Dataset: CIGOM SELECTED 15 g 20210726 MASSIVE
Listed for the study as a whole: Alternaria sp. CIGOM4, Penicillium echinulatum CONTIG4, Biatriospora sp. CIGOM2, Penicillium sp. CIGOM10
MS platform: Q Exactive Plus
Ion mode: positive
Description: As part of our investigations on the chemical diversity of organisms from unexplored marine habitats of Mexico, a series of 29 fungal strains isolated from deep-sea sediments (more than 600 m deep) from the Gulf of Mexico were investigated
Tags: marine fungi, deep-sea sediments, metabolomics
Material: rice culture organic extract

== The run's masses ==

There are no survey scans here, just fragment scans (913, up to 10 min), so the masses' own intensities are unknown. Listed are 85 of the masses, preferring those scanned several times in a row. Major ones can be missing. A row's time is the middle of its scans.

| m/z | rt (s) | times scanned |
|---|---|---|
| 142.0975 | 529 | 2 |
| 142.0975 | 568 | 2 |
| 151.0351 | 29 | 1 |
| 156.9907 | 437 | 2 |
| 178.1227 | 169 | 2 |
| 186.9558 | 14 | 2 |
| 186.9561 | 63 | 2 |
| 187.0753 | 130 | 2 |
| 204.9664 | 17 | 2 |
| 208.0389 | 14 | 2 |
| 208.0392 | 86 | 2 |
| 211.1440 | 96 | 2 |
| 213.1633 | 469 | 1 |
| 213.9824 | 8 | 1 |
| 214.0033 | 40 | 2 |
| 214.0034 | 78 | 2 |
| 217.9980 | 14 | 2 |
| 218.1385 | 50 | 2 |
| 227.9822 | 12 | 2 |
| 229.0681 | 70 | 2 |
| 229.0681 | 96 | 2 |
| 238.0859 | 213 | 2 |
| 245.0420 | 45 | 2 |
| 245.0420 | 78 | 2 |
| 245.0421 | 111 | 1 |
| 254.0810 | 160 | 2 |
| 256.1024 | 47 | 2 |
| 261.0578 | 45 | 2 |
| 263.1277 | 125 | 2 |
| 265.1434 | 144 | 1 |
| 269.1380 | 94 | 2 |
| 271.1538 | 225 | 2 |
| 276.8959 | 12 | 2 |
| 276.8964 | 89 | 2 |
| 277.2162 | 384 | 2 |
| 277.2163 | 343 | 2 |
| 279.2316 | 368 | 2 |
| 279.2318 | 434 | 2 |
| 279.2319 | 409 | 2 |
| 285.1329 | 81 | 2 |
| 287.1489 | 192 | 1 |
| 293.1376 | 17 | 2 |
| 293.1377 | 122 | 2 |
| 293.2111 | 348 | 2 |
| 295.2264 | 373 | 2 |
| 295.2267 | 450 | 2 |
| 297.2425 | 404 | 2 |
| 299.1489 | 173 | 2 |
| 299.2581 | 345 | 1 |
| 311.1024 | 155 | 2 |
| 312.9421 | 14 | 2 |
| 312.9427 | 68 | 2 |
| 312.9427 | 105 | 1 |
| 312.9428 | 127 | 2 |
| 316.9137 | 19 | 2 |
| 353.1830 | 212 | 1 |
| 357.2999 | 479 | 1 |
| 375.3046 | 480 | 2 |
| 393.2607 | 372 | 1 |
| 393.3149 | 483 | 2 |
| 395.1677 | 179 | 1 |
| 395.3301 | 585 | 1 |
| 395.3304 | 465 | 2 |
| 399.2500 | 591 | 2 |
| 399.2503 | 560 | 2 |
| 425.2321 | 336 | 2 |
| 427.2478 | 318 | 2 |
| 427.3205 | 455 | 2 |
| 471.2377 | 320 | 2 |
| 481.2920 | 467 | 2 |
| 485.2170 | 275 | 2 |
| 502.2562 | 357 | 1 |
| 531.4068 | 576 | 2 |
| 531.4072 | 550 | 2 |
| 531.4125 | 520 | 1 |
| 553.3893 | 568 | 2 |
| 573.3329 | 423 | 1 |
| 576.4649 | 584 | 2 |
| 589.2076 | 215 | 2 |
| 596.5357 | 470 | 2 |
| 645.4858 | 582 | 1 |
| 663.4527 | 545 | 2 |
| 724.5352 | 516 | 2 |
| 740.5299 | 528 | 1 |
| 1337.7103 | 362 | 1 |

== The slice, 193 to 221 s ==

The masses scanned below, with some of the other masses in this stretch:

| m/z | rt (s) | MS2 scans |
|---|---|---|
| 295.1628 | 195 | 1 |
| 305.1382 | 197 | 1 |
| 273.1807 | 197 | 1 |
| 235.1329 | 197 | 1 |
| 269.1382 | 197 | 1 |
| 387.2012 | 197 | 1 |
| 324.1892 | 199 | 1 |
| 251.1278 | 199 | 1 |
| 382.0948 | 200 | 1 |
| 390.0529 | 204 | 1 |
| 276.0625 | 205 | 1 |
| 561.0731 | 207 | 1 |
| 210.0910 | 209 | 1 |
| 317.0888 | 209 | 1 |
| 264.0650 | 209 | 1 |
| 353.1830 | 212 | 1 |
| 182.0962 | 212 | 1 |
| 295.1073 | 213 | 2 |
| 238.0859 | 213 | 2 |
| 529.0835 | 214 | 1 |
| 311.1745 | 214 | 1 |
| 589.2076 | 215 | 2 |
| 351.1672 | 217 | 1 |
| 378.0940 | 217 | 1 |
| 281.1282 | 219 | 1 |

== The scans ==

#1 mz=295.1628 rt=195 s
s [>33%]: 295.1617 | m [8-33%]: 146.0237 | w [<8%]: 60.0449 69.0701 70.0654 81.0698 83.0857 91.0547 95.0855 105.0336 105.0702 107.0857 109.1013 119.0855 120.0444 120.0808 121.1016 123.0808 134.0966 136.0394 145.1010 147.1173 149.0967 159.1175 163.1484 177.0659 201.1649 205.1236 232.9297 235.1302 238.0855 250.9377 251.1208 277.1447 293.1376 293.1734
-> Fragments with one fitting formula: 123.0808 C8H11O+, 121.1016 C9H13+, 109.1013 C8H13+, 107.0857 C8H11+, 95.0855 C7H11+, 91.0547 C7H7+, 83.0857 C6H11+, 81.0698 C6H9+, 70.0654 C4H8N+, 69.0701 C5H9+, 60.0449 C2H6NO+.

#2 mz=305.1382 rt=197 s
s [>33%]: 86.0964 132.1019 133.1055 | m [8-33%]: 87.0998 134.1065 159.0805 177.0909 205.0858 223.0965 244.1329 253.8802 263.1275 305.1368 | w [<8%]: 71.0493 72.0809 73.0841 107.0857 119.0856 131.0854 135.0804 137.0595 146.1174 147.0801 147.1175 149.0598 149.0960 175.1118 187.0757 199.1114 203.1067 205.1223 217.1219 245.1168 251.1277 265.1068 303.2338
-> Losses from the precursor: C2H2O to 263.1275. Fragments with one fitting formula: 132.1019 C6H14NO2+, 119.0856 C9H11+, 86.0964 C5H12N+, 72.0809 C4H10N+.

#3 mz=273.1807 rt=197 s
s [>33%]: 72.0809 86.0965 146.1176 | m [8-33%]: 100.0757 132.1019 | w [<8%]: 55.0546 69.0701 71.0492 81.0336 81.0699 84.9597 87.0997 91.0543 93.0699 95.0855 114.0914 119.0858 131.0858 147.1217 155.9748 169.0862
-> Ion formula probably C13H25N2O4+. This spectrum alone may not be enough to confirm it.
Peak assignments:
- 146.1176 = C7H16NO2+
- 132.1019 = C6H14NO2+
- 100.0757 = C5H10NO+
- 86.0965 = C5H12N+
- 72.0809 = C4H10N+

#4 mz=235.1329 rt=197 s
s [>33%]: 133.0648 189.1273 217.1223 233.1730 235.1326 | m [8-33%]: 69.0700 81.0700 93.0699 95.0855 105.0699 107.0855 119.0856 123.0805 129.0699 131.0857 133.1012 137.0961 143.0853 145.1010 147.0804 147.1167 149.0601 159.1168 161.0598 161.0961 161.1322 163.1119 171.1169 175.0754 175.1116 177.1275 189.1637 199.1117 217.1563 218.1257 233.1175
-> Ion formula C14H19O3+; adduct and structure open.
Peak assignments:
- 235.1326 = C14H19O3+ (precursor)
- 217.1223 = C14H17O2+ (H2O lost)
- 199.1117 = C14H15O+ (2 H2O lost)
- 189.1273 = C13H17O+ (CH2O2 lost)
- 177.1275 = C12H17O+ (C2H2O2 lost)
- 175.1116 = C12H15O+ (C2H4O2 lost)
- 175.0754 = C11H11O2+ (C3H8O lost)
- 171.1169 = C13H15+ (CH2O2 + H2O lost)
- 163.1119 = C11H15O+ (C3H4O2 lost)
- 161.1322 = C12H17+ (C2H2O3 lost)
- 161.0961 = C11H13O+ (C3H6O2 lost)
- 161.0598 = C10H9O2+ (C4H10O lost)
- 159.1168 = C12H15+ (C2H4O3 lost)
- 149.0601 = C9H9O2+ (C5H10O lost)
- 147.1167 = C11H15+ (C3H4O3 lost)
- 147.0804 = C10H11O+ (C4H8O2 lost)
- 145.1010 = C11H13+ (C3H6O3 lost)
- 143.0853 = C11H11+ (C3H8O3 lost)
- 137.0961 = C9H13O+ (C5H6O2 lost)
- 133.1012 = C10H13+
- 133.0648 = C9H9O+
- 131.0857 = C10H11+
- 129.0699 = C10H9+
- 123.0805 = C8H11O+
- 119.0856 = C9H11+
- 107.0855 = C8H11+
- 105.0699 = C8H9+
- 95.0855 = C7H11+
- 93.0699 = C7H9+
- 81.0700 = C6H9+
- 69.0700 = C5H9+

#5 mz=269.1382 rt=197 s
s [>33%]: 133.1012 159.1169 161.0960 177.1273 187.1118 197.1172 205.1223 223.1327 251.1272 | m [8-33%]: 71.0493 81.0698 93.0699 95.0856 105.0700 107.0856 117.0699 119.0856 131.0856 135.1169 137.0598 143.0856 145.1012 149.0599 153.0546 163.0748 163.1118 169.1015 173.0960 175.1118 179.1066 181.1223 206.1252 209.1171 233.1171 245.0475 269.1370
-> Ion formula C14H21O5+; adduct and structure open.
Peak assignments:
- 269.1370 = C14H21O5+ (precursor)
- 251.1272 = C14H19O4+ (H2O lost)
- 233.1171 = C14H17O3+ (2 H2O lost)
- 223.1327 = C13H19O3+ (CH2O2 lost)
- 209.1171 = C12H17O3+ (C2H4O2 lost)
- 205.1223 = C13H17O2+ (CH2O2 + H2O lost)
- 197.1172 = C11H17O3+ (C3H4O2 lost)
- 187.1118 = C13H15O+
- 181.1223 = C11H17O2+ (C3H4O3 lost)
- 179.1066 = C11H15O2+ (C3H6O3 lost)
- 177.1273 = C12H17O+ (C2H4O4 lost)
- 175.1118 = C12H15O+ (C2H6O4 lost)
- 173.0960 = C12H13O+
- 169.1015 = C13H13+
- 163.1118 = C11H15O+
- 163.0748 = C10H11O2+
- 161.0960 = C11H13O+
- 159.1169 = C12H15+
- 153.0546 = C8H9O3+
- 149.0599 = C9H9O2+
- 145.1012 = C11H13+
- 143.0856 = C11H11+
- 137.0598 = C8H9O2+
- 135.1169 = C10H15+
- 133.1012 = C10H13+
- 131.0856 = C10H11+
- 119.0856 = C9H11+
- 117.0699 = C9H9+
- 107.0856 = C8H11+
- 105.0700 = C8H9+
- 95.0856 = C7H11+
- 93.0699 = C7H9+
- 81.0698 = C6H9+
- 71.0493 = C4H7O+

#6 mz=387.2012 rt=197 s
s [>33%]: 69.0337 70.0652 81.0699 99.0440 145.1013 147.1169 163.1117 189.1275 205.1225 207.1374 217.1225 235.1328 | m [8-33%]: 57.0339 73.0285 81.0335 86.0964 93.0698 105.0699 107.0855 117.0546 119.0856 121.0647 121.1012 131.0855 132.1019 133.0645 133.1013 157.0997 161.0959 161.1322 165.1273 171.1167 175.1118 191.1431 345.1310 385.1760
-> Losses from the precursor: C6H12O6 to 207.1374. Fragments with one fitting formula: 171.1167 C13H15+, 165.1273 C11H17O+, 163.1117 C11H15O+, 161.1322 C12H17+, 147.1169 C11H15+, 145.1013 C11H13+, 133.1013 C10H13+, 132.1019 C6H14NO2+, 131.0855 C10H11+, 121.1012 C9H13+, 121.0647 C8H9O+, 119.0856 C9H11+, 117.0546 C5H9O3+, 107.0855 C8H11+, 105.0699 C8H9+, 99.0440 C5H7O2+, 93.0698 C7H9+, 86.0964 C5H12N+, 81.0699 C6H9+, 81.0335 C5H5O+, 73.0285 C3H5O2+, 70.0652 C4H8N+, 69.0337 C4H5O+, 57.0339 C3H5O+.

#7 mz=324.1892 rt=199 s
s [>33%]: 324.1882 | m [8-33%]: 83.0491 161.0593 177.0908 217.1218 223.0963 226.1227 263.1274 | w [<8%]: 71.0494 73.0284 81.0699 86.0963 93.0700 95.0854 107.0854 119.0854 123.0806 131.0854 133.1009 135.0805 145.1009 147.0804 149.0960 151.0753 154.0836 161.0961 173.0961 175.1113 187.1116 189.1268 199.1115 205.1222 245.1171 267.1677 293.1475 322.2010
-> Losses from the precursor: CH5N to 293.1475. Fragments with one fitting formula: 123.0806 C8H11O+, 119.0854 C9H11+, 107.0854 C8H11+, 95.0854 C7H11+, 93.0700 C7H9+, 86.0963 C5H12N+, 83.0491 C5H7O+, 81.0699 C6H9+, 73.0284 C3H5O2+, 71.0494 C4H7O+.

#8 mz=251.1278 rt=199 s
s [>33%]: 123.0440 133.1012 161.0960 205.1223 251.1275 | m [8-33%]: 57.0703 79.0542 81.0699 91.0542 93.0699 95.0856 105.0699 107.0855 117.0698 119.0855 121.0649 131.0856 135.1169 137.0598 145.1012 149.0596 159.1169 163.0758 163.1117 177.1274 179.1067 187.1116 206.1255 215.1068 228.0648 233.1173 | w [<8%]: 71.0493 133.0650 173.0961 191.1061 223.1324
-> Ion formula C14H19O4+; adduct and structure open.
Peak assignments:
- 251.1275 = C14H19O4+ (precursor)
- 233.1173 = C14H17O3+ (H2O lost)
- 223.1324 = C13H19O3+ (CO lost)
- 215.1068 = C14H15O2+ (2 H2O lost)
- 205.1223 = C13H17O2+ (CH2O2 lost)
- 191.1061 = C12H15O2+ (C2H4O2 lost)
- 187.1116 = C13H15O+ (CH2O2 + H2O lost)
- 179.1067 = C11H15O2+ (C3H4O2 lost)
- 177.1274 = C12H17O+ (C2H2O3 lost)
- 173.0961 = C12H13O+ (C2H6O3 lost)
- 163.1117 = C11H15O+ (C3H4O3 lost)
- 163.0758 = C10H11O2+ (C4H8O2 lost)
- 161.0960 = C11H13O+ (C3H6O3 lost)
- 159.1169 = C12H15+ (C2H4O4 lost)
- 149.0596 = C9H9O2+
- 145.1012 = C11H13+
- 137.0598 = C8H9O2+
- 135.1169 = C10H15+
- 133.1012 = C10H13+
- 133.0650 = C9H9O+
- 131.0856 = C10H11+
- 123.0440 = C7H7O2+
- 121.0649 = C8H9O+
- 119.0855 = C9H11+
- 117.0698 = C9H9+
- 107.0855 = C8H11+
- 105.0699 = C8H9+
- 95.0856 = C7H11+
- 93.0699 = C7H9+
- 91.0542 = C7H7+
- 81.0699 = C6H9+
- 79.0542 = C6H7+
- 71.0493 = C4H7O+
- 57.0703 = C4H9+

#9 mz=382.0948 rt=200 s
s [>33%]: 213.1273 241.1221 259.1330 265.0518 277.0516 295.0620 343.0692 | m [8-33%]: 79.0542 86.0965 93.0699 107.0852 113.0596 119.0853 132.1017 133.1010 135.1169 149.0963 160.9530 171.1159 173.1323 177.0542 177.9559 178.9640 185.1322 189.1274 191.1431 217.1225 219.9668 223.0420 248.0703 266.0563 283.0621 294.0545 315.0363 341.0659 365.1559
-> Fragments with one fitting formula: 173.1323 C13H17+, 149.0963 C10H13O+, 135.1169 C10H15+, 133.1010 C10H13+, 132.1017 C6H14NO2+, 119.0853 C9H11+, 113.0596 C6H9O2+, 107.0852 C8H11+, 93.0699 C7H9+, 86.0965 C5H12N+, 79.0542 C6H7+.

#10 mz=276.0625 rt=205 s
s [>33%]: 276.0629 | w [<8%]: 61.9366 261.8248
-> Ion formula probably C15H11NNaO3+. Another ion of the same compound would help confirm this.

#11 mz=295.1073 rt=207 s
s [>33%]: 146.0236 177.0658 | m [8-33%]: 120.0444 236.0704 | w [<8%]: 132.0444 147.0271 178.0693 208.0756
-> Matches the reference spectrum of cyclopenin. Formula C17H14N2O3, ion [M+H]+, structure N1(C)C(=O)c2ccccc2NC(=O)C12OC2c1ccccc1.
Peak assignments:
- 236.0704 = C15H10NO2+ (C2H5NO lost)
- 208.0756 = C14H10NO+ (C3H5NO2 lost)
- 177.0658 = C9H9N2O2+
- 132.0444 = C8H6NO+
- 120.0444 = C7H6NO+

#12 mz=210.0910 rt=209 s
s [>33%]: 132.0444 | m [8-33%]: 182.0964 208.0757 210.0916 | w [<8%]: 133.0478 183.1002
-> Ion formula C14H12NO+; adduct and structure open.
Peak assignments:
- 210.0916 = C14H12NO+ (precursor)
- 182.0964 = C13H12N+ (CO lost)
- 132.0444 = C8H6NO+ (C6H6 lost)

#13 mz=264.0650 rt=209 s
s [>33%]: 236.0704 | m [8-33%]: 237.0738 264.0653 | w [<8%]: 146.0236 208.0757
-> Ion formula probably C16H10NO3+.
Peak assignments:
- 264.0653 = C16H10NO3+ (precursor)
- 236.0704 = C15H10NO2+ (CO lost)

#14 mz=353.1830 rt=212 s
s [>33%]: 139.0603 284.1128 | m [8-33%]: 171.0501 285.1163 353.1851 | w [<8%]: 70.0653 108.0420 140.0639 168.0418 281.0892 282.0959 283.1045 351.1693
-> Ion C19H26N2NaO3+, likely [M+Na]+ of C19H26N2O3; structure open.
Peak assignments:
- 353.1851 = C19H26N2NaO3+ (precursor)
- 284.1128 = C14H17N2NaO3+•
- 108.0420 = C4H7NNaO+
- 70.0653 = C4H8N+

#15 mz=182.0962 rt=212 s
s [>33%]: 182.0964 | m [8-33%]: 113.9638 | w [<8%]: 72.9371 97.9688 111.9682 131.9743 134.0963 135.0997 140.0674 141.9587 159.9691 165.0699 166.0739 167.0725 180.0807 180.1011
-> Ion formula probably C13H12N+. May be an in-source fragment.

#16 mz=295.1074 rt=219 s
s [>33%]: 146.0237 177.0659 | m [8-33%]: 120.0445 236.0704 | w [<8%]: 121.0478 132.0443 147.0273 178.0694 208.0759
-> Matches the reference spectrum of cyclopenin. Formula C17H14N2O3, ion [M+H]+, structure CN1C(=O)c2ccccc2NC(=O)C12OC2c1ccccc1. (Benzodiazepines).
Peak assignments:
- 236.0704 = C15H10NO2+ (C2H5NO lost)
- 208.0759 = C14H10NO+ (C3H5NO2 lost)
- 177.0659 = C9H9N2O2+
- 132.0443 = C8H6NO+
- 120.0445 = C7H6NO+

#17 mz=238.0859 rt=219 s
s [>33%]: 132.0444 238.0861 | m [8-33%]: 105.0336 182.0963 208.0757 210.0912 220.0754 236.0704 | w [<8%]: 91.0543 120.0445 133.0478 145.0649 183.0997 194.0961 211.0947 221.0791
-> Ion formula C15H12NO2+; adduct and structure open.
Peak assignments:
- 238.0861 = C15H12NO2+ (precursor)
- 220.0754 = C15H10NO+ (H2O lost)
- 210.0912 = C14H12NO+ (CO lost)
- 208.0757 = C14H10NO+ (CH2O lost)
- 194.0961 = C14H12N+ (CO2 lost)
- 182.0963 = C13H12N+ (C2O2 lost)
- 132.0444 = C8H6NO+
- 120.0445 = C7H6NO+
- 105.0336 = C7H5O+

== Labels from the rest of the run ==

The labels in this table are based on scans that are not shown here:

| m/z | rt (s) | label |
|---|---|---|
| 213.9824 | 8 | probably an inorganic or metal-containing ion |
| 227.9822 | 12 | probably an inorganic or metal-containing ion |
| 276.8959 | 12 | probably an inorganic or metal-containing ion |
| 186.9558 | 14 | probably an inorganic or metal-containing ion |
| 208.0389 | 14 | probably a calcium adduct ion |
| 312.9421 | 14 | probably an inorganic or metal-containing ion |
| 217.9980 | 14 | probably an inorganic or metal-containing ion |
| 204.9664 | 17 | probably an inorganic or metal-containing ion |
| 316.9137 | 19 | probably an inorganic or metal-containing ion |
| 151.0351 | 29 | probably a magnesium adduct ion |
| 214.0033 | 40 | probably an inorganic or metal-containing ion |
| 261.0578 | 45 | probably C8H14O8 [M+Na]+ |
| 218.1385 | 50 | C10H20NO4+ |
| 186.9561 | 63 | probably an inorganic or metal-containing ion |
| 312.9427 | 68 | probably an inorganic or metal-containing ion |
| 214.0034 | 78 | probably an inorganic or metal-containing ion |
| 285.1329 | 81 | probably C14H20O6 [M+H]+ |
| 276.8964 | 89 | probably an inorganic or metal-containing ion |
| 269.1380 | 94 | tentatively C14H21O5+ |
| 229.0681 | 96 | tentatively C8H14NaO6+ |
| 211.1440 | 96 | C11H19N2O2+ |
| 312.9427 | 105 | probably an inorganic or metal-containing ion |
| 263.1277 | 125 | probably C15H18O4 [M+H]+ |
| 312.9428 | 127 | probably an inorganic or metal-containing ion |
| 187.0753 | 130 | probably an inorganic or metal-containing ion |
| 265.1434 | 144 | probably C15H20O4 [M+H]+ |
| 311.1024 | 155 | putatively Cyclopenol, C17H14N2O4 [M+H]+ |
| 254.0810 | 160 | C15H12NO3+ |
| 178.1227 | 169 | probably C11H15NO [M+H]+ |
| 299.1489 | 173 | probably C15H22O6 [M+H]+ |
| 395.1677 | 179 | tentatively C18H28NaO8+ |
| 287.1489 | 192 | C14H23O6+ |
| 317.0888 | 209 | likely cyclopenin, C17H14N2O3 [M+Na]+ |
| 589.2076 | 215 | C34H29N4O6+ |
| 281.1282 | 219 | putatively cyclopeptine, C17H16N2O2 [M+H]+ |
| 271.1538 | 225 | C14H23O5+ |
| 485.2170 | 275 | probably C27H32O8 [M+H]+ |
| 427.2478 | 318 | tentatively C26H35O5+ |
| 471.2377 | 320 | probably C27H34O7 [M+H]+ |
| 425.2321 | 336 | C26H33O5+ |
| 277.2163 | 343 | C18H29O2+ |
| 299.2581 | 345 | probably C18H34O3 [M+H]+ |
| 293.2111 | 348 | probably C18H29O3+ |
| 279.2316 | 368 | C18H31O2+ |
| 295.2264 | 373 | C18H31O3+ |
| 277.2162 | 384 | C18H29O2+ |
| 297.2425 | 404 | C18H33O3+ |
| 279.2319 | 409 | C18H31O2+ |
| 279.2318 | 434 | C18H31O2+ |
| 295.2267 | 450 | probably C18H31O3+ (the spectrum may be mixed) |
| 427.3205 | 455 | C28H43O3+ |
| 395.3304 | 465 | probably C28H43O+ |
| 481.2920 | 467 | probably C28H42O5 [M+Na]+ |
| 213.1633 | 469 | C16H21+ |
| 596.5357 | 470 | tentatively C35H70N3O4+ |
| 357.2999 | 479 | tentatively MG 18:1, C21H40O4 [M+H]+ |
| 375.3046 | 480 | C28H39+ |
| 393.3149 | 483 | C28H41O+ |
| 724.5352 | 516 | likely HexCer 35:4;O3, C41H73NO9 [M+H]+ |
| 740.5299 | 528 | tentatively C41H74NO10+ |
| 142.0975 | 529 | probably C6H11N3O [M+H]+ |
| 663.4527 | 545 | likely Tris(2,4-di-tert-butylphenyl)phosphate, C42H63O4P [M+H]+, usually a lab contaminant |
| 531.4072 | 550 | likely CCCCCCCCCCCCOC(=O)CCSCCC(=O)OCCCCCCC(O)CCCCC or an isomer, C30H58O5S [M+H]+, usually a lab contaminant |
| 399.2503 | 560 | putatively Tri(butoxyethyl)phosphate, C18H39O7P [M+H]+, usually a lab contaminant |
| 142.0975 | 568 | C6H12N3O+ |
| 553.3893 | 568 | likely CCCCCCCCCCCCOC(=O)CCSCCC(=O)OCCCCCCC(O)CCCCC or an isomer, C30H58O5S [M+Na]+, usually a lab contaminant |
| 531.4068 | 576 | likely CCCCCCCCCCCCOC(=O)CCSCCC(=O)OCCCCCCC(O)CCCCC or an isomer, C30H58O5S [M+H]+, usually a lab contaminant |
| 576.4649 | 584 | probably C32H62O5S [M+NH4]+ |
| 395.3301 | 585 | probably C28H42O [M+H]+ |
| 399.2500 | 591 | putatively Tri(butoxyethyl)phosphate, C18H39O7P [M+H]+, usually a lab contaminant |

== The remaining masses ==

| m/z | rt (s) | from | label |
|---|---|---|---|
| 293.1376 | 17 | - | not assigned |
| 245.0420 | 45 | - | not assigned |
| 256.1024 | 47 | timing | probably [M+NH4]+ of the molecule that gives 261.0578 (C8H14O8) |
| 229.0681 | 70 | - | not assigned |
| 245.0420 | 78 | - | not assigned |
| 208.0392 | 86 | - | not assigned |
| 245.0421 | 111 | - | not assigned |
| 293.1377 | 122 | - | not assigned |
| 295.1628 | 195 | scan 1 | not assigned |
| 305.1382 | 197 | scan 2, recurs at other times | not assigned (perhaps background, or a peak's tail) |
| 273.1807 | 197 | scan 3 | tentatively C13H25N2O4+ |
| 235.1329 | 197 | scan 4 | C14H19O3+ |
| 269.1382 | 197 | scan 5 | C14H21O5+ |
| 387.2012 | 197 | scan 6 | not assigned |
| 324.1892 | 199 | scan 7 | not assigned |
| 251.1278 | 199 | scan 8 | C14H19O4+ |
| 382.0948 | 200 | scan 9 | not assigned |
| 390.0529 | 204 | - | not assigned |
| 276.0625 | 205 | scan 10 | tentatively C15H11NNaO3+ |
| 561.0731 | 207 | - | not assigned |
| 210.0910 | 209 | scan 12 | C14H12NO+ |
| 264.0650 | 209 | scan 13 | tentatively C16H10NO3+ |
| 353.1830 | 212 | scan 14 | probably C19H26N2O3 [M+Na]+ |
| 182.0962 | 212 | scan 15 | tentatively C13H12N+ |
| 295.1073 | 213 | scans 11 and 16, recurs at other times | putatively cyclopenin, C17H14N2O3 [M+H]+ (perhaps background, or a peak's tail) |
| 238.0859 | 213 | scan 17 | C15H12NO2+ |
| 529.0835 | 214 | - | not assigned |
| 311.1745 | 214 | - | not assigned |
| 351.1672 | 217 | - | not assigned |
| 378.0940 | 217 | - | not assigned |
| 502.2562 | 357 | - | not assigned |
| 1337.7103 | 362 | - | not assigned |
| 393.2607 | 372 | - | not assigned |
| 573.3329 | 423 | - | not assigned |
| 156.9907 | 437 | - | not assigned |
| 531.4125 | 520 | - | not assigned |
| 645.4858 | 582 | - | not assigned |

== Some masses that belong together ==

- At 45 s, 2 masses probably come from one molecule, C8H14O8: 261.0578 [M+Na]+ and 256.1024 [M+NH4]+.